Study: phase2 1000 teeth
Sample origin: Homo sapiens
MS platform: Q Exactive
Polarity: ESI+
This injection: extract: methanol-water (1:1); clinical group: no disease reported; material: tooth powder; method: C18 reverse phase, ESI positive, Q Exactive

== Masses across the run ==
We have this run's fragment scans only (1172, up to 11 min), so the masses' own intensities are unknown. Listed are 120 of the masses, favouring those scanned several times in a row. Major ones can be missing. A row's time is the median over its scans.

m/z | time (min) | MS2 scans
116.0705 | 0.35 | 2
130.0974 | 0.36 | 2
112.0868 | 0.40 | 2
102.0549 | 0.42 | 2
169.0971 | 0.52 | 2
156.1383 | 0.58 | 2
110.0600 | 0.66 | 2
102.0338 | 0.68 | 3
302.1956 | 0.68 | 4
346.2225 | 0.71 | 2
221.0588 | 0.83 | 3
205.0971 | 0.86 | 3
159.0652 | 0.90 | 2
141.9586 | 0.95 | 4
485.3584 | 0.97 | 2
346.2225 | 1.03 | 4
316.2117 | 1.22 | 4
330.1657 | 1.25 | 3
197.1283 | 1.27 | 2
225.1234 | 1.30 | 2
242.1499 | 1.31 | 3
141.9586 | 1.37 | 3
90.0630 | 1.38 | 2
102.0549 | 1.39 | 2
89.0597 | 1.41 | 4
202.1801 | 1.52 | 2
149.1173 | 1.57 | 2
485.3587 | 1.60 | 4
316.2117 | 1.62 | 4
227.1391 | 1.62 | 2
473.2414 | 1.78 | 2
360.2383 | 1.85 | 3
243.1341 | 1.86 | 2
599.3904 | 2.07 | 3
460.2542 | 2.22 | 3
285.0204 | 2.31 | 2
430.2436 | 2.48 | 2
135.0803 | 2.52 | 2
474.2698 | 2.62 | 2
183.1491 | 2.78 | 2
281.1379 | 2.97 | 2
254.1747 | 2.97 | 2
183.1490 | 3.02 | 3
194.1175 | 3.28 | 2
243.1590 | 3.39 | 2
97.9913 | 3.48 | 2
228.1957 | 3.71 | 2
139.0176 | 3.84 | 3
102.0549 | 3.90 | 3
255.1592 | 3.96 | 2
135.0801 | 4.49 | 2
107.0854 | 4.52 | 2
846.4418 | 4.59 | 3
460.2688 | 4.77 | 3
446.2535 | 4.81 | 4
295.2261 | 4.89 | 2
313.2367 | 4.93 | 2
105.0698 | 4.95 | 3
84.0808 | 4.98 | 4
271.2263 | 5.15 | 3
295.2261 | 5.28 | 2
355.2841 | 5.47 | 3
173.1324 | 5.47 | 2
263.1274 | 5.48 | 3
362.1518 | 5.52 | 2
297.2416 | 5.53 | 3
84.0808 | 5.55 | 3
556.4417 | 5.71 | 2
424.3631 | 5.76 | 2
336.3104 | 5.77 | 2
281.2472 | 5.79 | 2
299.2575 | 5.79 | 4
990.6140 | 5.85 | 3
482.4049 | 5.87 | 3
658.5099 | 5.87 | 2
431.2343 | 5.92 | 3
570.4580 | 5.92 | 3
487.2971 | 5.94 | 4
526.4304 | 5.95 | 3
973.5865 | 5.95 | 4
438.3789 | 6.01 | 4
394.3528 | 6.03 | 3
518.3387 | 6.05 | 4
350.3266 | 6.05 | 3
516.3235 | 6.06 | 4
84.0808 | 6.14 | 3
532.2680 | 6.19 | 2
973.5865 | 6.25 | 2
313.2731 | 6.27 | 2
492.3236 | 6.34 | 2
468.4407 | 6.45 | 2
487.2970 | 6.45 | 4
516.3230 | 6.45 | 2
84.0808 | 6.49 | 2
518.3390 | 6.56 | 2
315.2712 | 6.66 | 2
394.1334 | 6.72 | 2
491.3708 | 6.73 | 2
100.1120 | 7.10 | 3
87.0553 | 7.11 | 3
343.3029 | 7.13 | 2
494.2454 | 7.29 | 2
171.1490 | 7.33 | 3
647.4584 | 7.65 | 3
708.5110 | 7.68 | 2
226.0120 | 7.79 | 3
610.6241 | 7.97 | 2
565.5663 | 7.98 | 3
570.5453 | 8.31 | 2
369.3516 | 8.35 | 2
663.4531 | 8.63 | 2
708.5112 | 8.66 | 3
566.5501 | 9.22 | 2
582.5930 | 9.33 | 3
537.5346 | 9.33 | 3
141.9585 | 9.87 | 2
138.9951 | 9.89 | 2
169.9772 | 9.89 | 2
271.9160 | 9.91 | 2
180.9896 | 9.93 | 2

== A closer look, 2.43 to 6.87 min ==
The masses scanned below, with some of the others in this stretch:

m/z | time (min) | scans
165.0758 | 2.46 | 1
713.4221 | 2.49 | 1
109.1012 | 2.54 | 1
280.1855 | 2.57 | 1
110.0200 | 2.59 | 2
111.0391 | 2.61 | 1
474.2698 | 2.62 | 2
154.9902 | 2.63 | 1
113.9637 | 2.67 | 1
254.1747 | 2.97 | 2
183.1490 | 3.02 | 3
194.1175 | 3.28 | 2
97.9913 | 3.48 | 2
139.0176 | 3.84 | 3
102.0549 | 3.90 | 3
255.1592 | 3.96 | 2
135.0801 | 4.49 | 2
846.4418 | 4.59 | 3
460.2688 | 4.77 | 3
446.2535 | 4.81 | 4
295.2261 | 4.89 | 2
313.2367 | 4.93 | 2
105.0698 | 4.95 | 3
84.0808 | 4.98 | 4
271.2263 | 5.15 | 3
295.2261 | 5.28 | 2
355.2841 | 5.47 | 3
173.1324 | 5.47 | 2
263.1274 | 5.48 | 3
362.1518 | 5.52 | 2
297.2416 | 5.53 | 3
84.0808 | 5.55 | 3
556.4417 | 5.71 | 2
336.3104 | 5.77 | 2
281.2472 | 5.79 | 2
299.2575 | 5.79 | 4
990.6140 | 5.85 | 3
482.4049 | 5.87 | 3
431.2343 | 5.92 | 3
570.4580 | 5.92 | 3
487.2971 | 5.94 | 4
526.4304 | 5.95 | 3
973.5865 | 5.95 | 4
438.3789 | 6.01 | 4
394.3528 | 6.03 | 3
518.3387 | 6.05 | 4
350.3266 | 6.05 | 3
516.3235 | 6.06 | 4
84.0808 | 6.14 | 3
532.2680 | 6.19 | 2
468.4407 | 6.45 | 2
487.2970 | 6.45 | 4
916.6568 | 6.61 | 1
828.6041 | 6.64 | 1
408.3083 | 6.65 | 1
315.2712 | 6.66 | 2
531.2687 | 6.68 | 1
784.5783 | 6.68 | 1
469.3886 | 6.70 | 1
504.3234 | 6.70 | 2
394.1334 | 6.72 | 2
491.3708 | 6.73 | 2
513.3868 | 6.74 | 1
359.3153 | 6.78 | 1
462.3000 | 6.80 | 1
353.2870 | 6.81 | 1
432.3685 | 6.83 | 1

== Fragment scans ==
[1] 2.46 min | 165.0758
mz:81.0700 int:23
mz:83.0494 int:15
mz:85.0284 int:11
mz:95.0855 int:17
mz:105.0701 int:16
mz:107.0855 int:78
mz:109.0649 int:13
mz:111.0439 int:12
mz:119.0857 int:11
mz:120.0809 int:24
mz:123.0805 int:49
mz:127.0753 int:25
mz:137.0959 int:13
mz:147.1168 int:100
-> Precursor loses 3 H2O to 111.0439. Small ions: 127.0753 C7H11O2+, 95.0855 C7H11+.

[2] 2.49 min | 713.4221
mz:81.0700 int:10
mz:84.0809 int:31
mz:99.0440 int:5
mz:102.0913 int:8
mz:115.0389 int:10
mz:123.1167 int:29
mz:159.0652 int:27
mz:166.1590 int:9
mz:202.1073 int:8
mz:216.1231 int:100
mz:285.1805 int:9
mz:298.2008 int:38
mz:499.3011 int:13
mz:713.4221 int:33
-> Ion formula probably C36H61N2O12+.
Peak assignments:
m/z 81.0700 C6H9+
m/z 84.0809 C5H10N+
m/z 99.0440 C5H7O2+
m/z 102.0913 C5H12NO+
m/z 115.0389 C5H7O3+
m/z 123.1167 C9H15+
m/z 159.0652 C7H11O4+
m/z 166.1590 C11H20N+
m/z 202.1073 C9H16NO4+
m/z 216.1231 C10H18NO4+
m/z 285.1805 C14H25N2O4+
m/z 298.2008 C16H28NO4+
m/z 499.3011 C25H43N2O8+
m/z 713.4221 C36H61N2O12+ precursor

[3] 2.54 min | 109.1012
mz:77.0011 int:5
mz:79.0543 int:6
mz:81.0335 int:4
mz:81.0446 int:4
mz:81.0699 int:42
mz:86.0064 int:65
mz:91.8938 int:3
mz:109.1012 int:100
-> The ion is C8H13+. This scan alone may not settle the call.

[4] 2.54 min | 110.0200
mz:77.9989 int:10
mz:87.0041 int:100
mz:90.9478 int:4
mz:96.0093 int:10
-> Reads as inorganic or metal-containing ion. This scan alone may not settle the call.

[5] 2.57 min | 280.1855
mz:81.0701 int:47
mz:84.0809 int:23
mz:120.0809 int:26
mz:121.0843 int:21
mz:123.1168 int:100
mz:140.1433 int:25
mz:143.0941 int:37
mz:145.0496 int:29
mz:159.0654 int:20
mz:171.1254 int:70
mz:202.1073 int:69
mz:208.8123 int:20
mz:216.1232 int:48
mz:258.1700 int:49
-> Small ions: 140.1433 C9H18N+, 123.1168 C9H15+, 120.0809 C8H10N+, 84.0809 C5H10N+, 81.0701 C6H9+.

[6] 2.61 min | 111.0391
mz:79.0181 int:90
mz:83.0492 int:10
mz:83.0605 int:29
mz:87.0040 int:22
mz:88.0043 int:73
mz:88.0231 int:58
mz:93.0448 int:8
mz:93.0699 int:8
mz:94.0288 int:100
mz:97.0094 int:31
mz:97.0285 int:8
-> Unassigned.

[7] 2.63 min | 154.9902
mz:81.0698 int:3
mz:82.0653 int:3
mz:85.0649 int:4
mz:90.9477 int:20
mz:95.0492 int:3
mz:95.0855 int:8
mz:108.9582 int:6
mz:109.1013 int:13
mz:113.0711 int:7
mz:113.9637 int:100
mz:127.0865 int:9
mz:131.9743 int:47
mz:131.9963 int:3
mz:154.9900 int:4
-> Reads as inorganic or metal-containing ion.

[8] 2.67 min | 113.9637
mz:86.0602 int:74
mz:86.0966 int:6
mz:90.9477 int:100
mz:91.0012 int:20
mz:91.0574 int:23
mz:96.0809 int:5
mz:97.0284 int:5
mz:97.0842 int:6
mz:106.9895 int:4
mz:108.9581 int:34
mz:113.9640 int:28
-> Unknown.

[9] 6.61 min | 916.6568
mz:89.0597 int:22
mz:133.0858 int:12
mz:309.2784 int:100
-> Likely CCCCCCCCC=CCCCCCCCC(=O)OCCOCCOCCOCCOCCOCCOCCOCCOCCOCCOCCOCCOCCOCCO or a close isomer (C46H90O16, [M+NH4]+).
Peak assignments:
m/z 89.0597 C4H9O2+
m/z 133.0858 C6H13O3+
m/z 309.2784 C20H37O2+

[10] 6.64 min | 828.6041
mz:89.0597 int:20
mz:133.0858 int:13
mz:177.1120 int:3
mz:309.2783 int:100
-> [M+NH4]+ of C42H82O14; a weak lead is CCCCCCCCC=CCCCCCCCC(=O)OCCOCCOCCOCCOCCOCCOCCOCCOCCOCCOCCOCCO or something close to it.
Peak assignments:
m/z 89.0597 C4H9O2+
m/z 133.0858 C6H13O3+
m/z 309.2783 C20H37O2+

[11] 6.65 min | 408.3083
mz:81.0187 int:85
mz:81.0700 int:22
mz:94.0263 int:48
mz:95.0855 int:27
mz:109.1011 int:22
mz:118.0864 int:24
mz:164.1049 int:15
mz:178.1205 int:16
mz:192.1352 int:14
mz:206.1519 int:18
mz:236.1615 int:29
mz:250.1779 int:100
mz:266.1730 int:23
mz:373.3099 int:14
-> Ion formula probably C22H43NNaO4+.
Peak assignments:
m/z 81.0700 C6H9+
m/z 94.0263 C3H5NNaO+
m/z 95.0855 C7H11+
m/z 109.1011 C8H13+
m/z 118.0864 C5H12NO2+
m/z 164.1049 C8H15NNaO+
m/z 178.1205 C9H17NNaO+
m/z 192.1352 C10H19NNaO+
m/z 206.1519 C11H21NNaO+
m/z 236.1615 C12H23NNaO2+
m/z 250.1779 C13H25NNaO2+
m/z 266.1730 C13H25NNaO3+

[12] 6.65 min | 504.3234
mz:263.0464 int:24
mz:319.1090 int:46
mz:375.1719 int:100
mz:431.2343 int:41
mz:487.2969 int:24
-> Tentatively CC(C)(C)c1cc2c(c(C(C)(C)C)c1)OP(=O)(O)Oc1c(cc(C(C)(C)C)cc1C(C)(C)C)C2 (C29H43O4P, [M+NH4]+).
Candidates for C29H43O4P [M+NH4]+, with the chance of each:
CC(C)(C)c1cc2c(c(C(C)(C)C)c1)OP(=O)(O)Oc1c(cc(C(C)(C)C)cc1C(C)(C)C)C2, p=63%
something else, p=37%
Peak assignments:
m/z 263.0464 C13H12O4P+
m/z 319.1090 C17H20O4P+
m/z 375.1719 C21H28O4P+
m/z 431.2343 C25H36O4P+ (loss of C4H11N)
m/z 487.2969 C29H44O4P+ (loss of NH3)

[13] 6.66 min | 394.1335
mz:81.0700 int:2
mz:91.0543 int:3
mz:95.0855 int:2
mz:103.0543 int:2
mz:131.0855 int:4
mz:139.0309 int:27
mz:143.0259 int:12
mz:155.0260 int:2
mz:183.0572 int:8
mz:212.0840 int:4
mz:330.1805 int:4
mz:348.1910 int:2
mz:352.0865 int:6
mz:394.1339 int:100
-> Precursor loses C3H6 to 352.0865. Small ions: 131.0855 C10H11+, 103.0543 C8H7+, 95.0855 C7H11+, 91.0543 C7H7+, 81.0700 C6H9+. Formula candidates: C21H26Cl2NO2+ 0.16.

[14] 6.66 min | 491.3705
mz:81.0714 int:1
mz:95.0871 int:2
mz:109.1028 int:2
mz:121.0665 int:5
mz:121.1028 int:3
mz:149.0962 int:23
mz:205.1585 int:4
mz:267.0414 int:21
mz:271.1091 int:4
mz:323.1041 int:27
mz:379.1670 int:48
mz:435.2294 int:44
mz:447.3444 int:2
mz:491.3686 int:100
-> Ion formula probably C28H52NaO5+. This scan alone may not settle the call.

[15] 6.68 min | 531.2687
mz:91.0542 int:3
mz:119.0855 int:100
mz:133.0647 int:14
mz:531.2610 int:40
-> Ion formula probably C31H40NaO6+. This ion alone may not settle the call.
Peak assignments:
m/z 119.0855 C9H11+
m/z 133.0647 C9H9O+

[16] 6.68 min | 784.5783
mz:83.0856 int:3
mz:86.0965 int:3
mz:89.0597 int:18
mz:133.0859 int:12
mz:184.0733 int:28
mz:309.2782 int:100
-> Likely formula C40H78O13 ([M+NH4]+, ion C40H82NO13+). This scan alone may not settle the call.
Candidates for C40H78O13 [M+NH4]+, with the chance of each:
CCCCCCCCC=CCCCCCCCC(=O)OCCOCCOCCOCCOCCOCCOCCOCCOCCOCCOCCO (in silico), p=16%
something else, p=84%
Peak assignments:
m/z 89.0597 C4H9O2+
m/z 133.0859 C6H13O3+
m/z 309.2782 C20H37O2+

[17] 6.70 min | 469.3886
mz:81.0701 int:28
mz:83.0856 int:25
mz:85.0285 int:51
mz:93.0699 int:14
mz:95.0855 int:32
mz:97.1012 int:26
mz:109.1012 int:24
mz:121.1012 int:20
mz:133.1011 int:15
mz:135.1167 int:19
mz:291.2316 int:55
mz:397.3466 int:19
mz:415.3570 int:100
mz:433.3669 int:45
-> Ion formula probably C28H53O5+.
Peak assignments:
m/z 81.0701 C6H9+
m/z 83.0856 C6H11+
m/z 85.0285 C4H5O2+
m/z 93.0699 C7H9+
m/z 95.0855 C7H11+
m/z 97.1012 C7H13+
m/z 109.1012 C8H13+
m/z 121.1012 C9H13+
m/z 133.1011 C10H13+
m/z 135.1167 C10H15+
m/z 397.3466 C28H45O+
m/z 415.3570 C28H47O2+ (loss of 3 H2O)
m/z 433.3669 C28H49O3+ (loss of 2 H2O)

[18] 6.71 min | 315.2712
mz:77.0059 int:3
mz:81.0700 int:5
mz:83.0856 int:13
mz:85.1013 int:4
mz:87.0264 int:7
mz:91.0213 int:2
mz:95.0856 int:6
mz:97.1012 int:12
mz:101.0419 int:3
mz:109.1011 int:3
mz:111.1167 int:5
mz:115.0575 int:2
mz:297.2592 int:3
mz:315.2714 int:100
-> Likely formula C19H38OS ([M+H]+, ion C19H39OS+).
Peak assignments:
m/z 77.0059 C2H5OS+
m/z 81.0700 C6H9+
m/z 83.0856 C6H11+
m/z 85.1013 C6H13+
m/z 87.0264 C4H7S+
m/z 91.0213 C3H7OS+
m/z 95.0856 C7H11+
m/z 97.1012 C7H13+
m/z 101.0419 C5H9S+
m/z 109.1011 C8H13+
m/z 111.1167 C8H15+
m/z 115.0575 C6H11S+
m/z 315.2714 C19H39OS+ precursor

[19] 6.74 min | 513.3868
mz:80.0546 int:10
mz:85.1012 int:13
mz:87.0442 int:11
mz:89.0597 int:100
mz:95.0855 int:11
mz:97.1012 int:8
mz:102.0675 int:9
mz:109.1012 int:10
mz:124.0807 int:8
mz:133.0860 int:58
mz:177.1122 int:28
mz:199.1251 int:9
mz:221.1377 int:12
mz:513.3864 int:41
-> Small ions: 133.0860 C6H13O3+, 109.1012 C8H13+, 97.1012 C7H13+, 95.0855 C7H11+, 89.0597 C4H9O2+, 87.0442 C4H7O2+, 85.1012 C6H13+.

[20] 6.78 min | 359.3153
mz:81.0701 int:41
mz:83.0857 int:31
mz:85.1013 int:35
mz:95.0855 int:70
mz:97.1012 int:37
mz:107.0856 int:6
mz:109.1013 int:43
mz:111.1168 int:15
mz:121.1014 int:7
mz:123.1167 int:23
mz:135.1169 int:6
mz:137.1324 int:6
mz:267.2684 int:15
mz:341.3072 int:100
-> Probably MG 18:0, C21H42O4, as [M+H]+.
Peak assignments:
m/z 81.0701 C6H9+
m/z 83.0857 C6H11+
m/z 85.1013 C6H13+
m/z 95.0855 C7H11+
m/z 97.1012 C7H13+
m/z 107.0856 C8H11+
m/z 109.1013 C8H13+
m/z 111.1168 C8H15+
m/z 121.1014 C9H13+
m/z 123.1167 C9H15+
m/z 135.1169 C10H15+
m/z 137.1324 C10H17+
m/z 267.2684 C18H35O+ (loss of C3H8O3)

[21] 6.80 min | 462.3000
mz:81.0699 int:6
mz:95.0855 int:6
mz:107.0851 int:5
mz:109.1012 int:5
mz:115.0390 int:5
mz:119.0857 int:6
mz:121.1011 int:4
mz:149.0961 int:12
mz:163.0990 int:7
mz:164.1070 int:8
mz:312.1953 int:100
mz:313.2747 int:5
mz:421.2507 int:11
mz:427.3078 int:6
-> Ion formula probably C30H40NO3+.
Peak assignments:
m/z 81.0699 C6H9+
m/z 95.0855 C7H11+
m/z 107.0851 C8H11+
m/z 109.1012 C8H13+
m/z 115.0390 C5H7O3+
m/z 119.0857 C9H11+
m/z 121.1011 C9H13+
m/z 149.0961 C10H13O+
m/z 164.1070 C10H14NO+
m/z 312.1953 C20H26NO2+

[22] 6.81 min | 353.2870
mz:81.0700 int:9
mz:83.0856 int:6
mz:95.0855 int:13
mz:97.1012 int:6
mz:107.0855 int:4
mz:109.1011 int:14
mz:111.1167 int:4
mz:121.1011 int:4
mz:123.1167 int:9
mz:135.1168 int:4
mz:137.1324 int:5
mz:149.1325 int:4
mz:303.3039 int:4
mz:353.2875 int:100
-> Formula candidates: C22H41OS+ 0.50. Assuming C22H41OS+: fragment formulas: 303.3039 C22H39+, 149.1325 C11H17+, 137.1324 C10H17+, 135.1168 C10H15+, 123.1167 C9H15+, 121.1011 C9H13+, 111.1167 C8H15+, 109.1011 C8H13+, 107.0855 C8H11+, 97.1012 C7H13+, 95.0855 C7H11+, 83.0856 C6H11+, 81.0700 C6H9+.

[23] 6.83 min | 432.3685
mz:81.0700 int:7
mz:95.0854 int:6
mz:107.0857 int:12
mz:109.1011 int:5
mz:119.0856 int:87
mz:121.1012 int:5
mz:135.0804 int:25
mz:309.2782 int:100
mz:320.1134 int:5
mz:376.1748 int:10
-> Likely formula C24H46O5 ([M+NH4]+, ion C24H50NO5+). Class: Fatty Acyls.
Candidates for C24H46O5 [M+NH4]+, with the chance of each:
2-[2-(2-hydroxyethoxy)ethoxy]ethyl (Z)-octadec-9-enoate, CCCCCCCCC=CCCCCCCCC(=O)OCCOCCOCCO, p=50%
something else, p=50%
Peak assignments:
m/z 81.0700 C6H9+
m/z 95.0854 C7H11+
m/z 107.0857 C8H11+
m/z 109.1011 C8H13+
m/z 119.0856 C9H11+
m/z 121.1012 C9H13+
m/z 135.0804 C9H11O+

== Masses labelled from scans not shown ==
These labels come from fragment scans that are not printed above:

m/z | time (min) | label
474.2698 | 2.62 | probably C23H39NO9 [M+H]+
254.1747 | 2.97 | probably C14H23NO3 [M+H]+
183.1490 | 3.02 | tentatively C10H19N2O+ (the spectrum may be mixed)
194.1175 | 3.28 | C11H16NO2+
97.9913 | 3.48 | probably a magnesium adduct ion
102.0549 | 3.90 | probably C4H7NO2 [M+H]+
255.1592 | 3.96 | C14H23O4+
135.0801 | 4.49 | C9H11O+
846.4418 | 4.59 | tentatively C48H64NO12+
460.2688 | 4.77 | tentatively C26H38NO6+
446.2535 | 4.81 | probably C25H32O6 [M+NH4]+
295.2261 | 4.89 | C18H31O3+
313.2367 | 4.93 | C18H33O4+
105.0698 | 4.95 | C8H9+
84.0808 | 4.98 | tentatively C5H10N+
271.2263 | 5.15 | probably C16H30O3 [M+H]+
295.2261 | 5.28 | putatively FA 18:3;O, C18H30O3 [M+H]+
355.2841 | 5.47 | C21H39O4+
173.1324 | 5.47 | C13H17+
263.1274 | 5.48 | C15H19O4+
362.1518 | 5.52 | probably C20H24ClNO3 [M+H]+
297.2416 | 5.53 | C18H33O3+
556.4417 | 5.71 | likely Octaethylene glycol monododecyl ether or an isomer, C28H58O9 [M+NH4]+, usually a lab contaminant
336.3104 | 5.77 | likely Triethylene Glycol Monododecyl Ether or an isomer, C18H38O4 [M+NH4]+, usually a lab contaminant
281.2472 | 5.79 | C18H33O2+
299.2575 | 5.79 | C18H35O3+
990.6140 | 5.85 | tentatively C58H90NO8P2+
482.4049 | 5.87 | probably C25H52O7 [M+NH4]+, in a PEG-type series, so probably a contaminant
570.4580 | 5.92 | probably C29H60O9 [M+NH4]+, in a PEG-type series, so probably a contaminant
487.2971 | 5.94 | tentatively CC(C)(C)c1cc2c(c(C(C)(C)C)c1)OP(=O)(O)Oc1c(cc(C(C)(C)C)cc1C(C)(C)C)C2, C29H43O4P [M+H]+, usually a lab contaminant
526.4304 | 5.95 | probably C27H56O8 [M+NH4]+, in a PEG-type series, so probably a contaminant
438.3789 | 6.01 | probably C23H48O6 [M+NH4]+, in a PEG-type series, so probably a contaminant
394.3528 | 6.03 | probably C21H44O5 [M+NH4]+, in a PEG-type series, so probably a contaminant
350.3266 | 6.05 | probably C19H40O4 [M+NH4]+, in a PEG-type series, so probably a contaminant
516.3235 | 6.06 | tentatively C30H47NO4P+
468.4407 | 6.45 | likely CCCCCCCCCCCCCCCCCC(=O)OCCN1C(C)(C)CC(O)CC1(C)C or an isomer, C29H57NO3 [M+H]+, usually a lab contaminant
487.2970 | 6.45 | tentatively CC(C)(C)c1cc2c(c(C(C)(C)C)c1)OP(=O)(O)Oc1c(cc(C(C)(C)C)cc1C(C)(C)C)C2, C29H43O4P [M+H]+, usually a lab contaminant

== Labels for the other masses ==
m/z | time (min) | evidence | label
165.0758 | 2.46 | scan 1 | no label
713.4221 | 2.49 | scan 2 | tentatively C36H61N2O12+
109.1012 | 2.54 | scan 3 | probably C8H13+
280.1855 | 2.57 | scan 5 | no label
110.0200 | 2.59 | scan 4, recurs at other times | probably an inorganic or metal-containing ion (perhaps background, or a peak's tail)
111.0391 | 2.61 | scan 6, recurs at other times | no label (perhaps background, or a peak's tail)
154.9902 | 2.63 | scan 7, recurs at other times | probably an inorganic or metal-containing ion (perhaps background, or a peak's tail)
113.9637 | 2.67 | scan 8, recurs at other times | no label (perhaps background, or a peak's tail)
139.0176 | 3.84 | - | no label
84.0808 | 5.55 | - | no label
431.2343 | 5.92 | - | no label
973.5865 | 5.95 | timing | probably [2M+H]+ of the molecule that gives 487.2971 (C29H43O4P), usually a lab contaminant
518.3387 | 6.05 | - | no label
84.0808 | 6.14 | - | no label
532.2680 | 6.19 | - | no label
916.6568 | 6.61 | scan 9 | likely CCCCCCCCC=CCCCCCCCC(=O)OCCOCCOCCOCCOCCOCCOCCOCCOCCOCCOCCOCCOCCOCCO or an isomer, C46H90O16 [M+NH4]+, usually a lab contaminant
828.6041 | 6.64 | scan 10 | tentatively CCCCCCCCC=CCCCCCCCC(=O)OCCOCCOCCOCCOCCOCCOCCOCCOCCOCCOCCOCCO or an isomer, C42H82O14 [M+NH4]+, usually a lab contaminant
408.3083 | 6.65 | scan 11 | tentatively C22H43NNaO4+
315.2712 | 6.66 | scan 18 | probably C19H38OS [M+H]+
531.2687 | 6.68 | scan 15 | tentatively C31H40NaO6+
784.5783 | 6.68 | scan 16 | probably C40H78O13 [M+NH4]+
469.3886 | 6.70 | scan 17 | tentatively C28H53O5+
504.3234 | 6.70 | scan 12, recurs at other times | tentatively CC(C)(C)c1cc2c(c(C(C)(C)C)c1)OP(=O)(O)Oc1c(cc(C(C)(C)C)cc1C(C)(C)C)C2, C29H43O4P [M+NH4]+, usually a lab contaminant (perhaps background, or a peak's tail)
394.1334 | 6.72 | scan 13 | no label
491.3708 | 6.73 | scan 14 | tentatively C28H52NaO5+
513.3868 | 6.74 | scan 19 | no label
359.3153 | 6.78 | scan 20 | likely MG 18:0, C21H42O4 [M+H]+
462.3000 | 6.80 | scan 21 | tentatively C30H40NO3+
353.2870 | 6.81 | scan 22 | no label
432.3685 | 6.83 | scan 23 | probably C24H46O5 [M+NH4]+

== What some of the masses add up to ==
- At 5.94 min, 2 masses probably come from one molecule, tentatively CC(C)(C)c1cc2c(c(C(C)(C)C)c1)OP(=O)(O)Oc1c(cc(C(C)(C)C)cc1C(C)(C)C)C2 (C29H43O4P), usually a lab contaminant: 487.2971 [M+H]+ and 973.5865 [2M+H]+.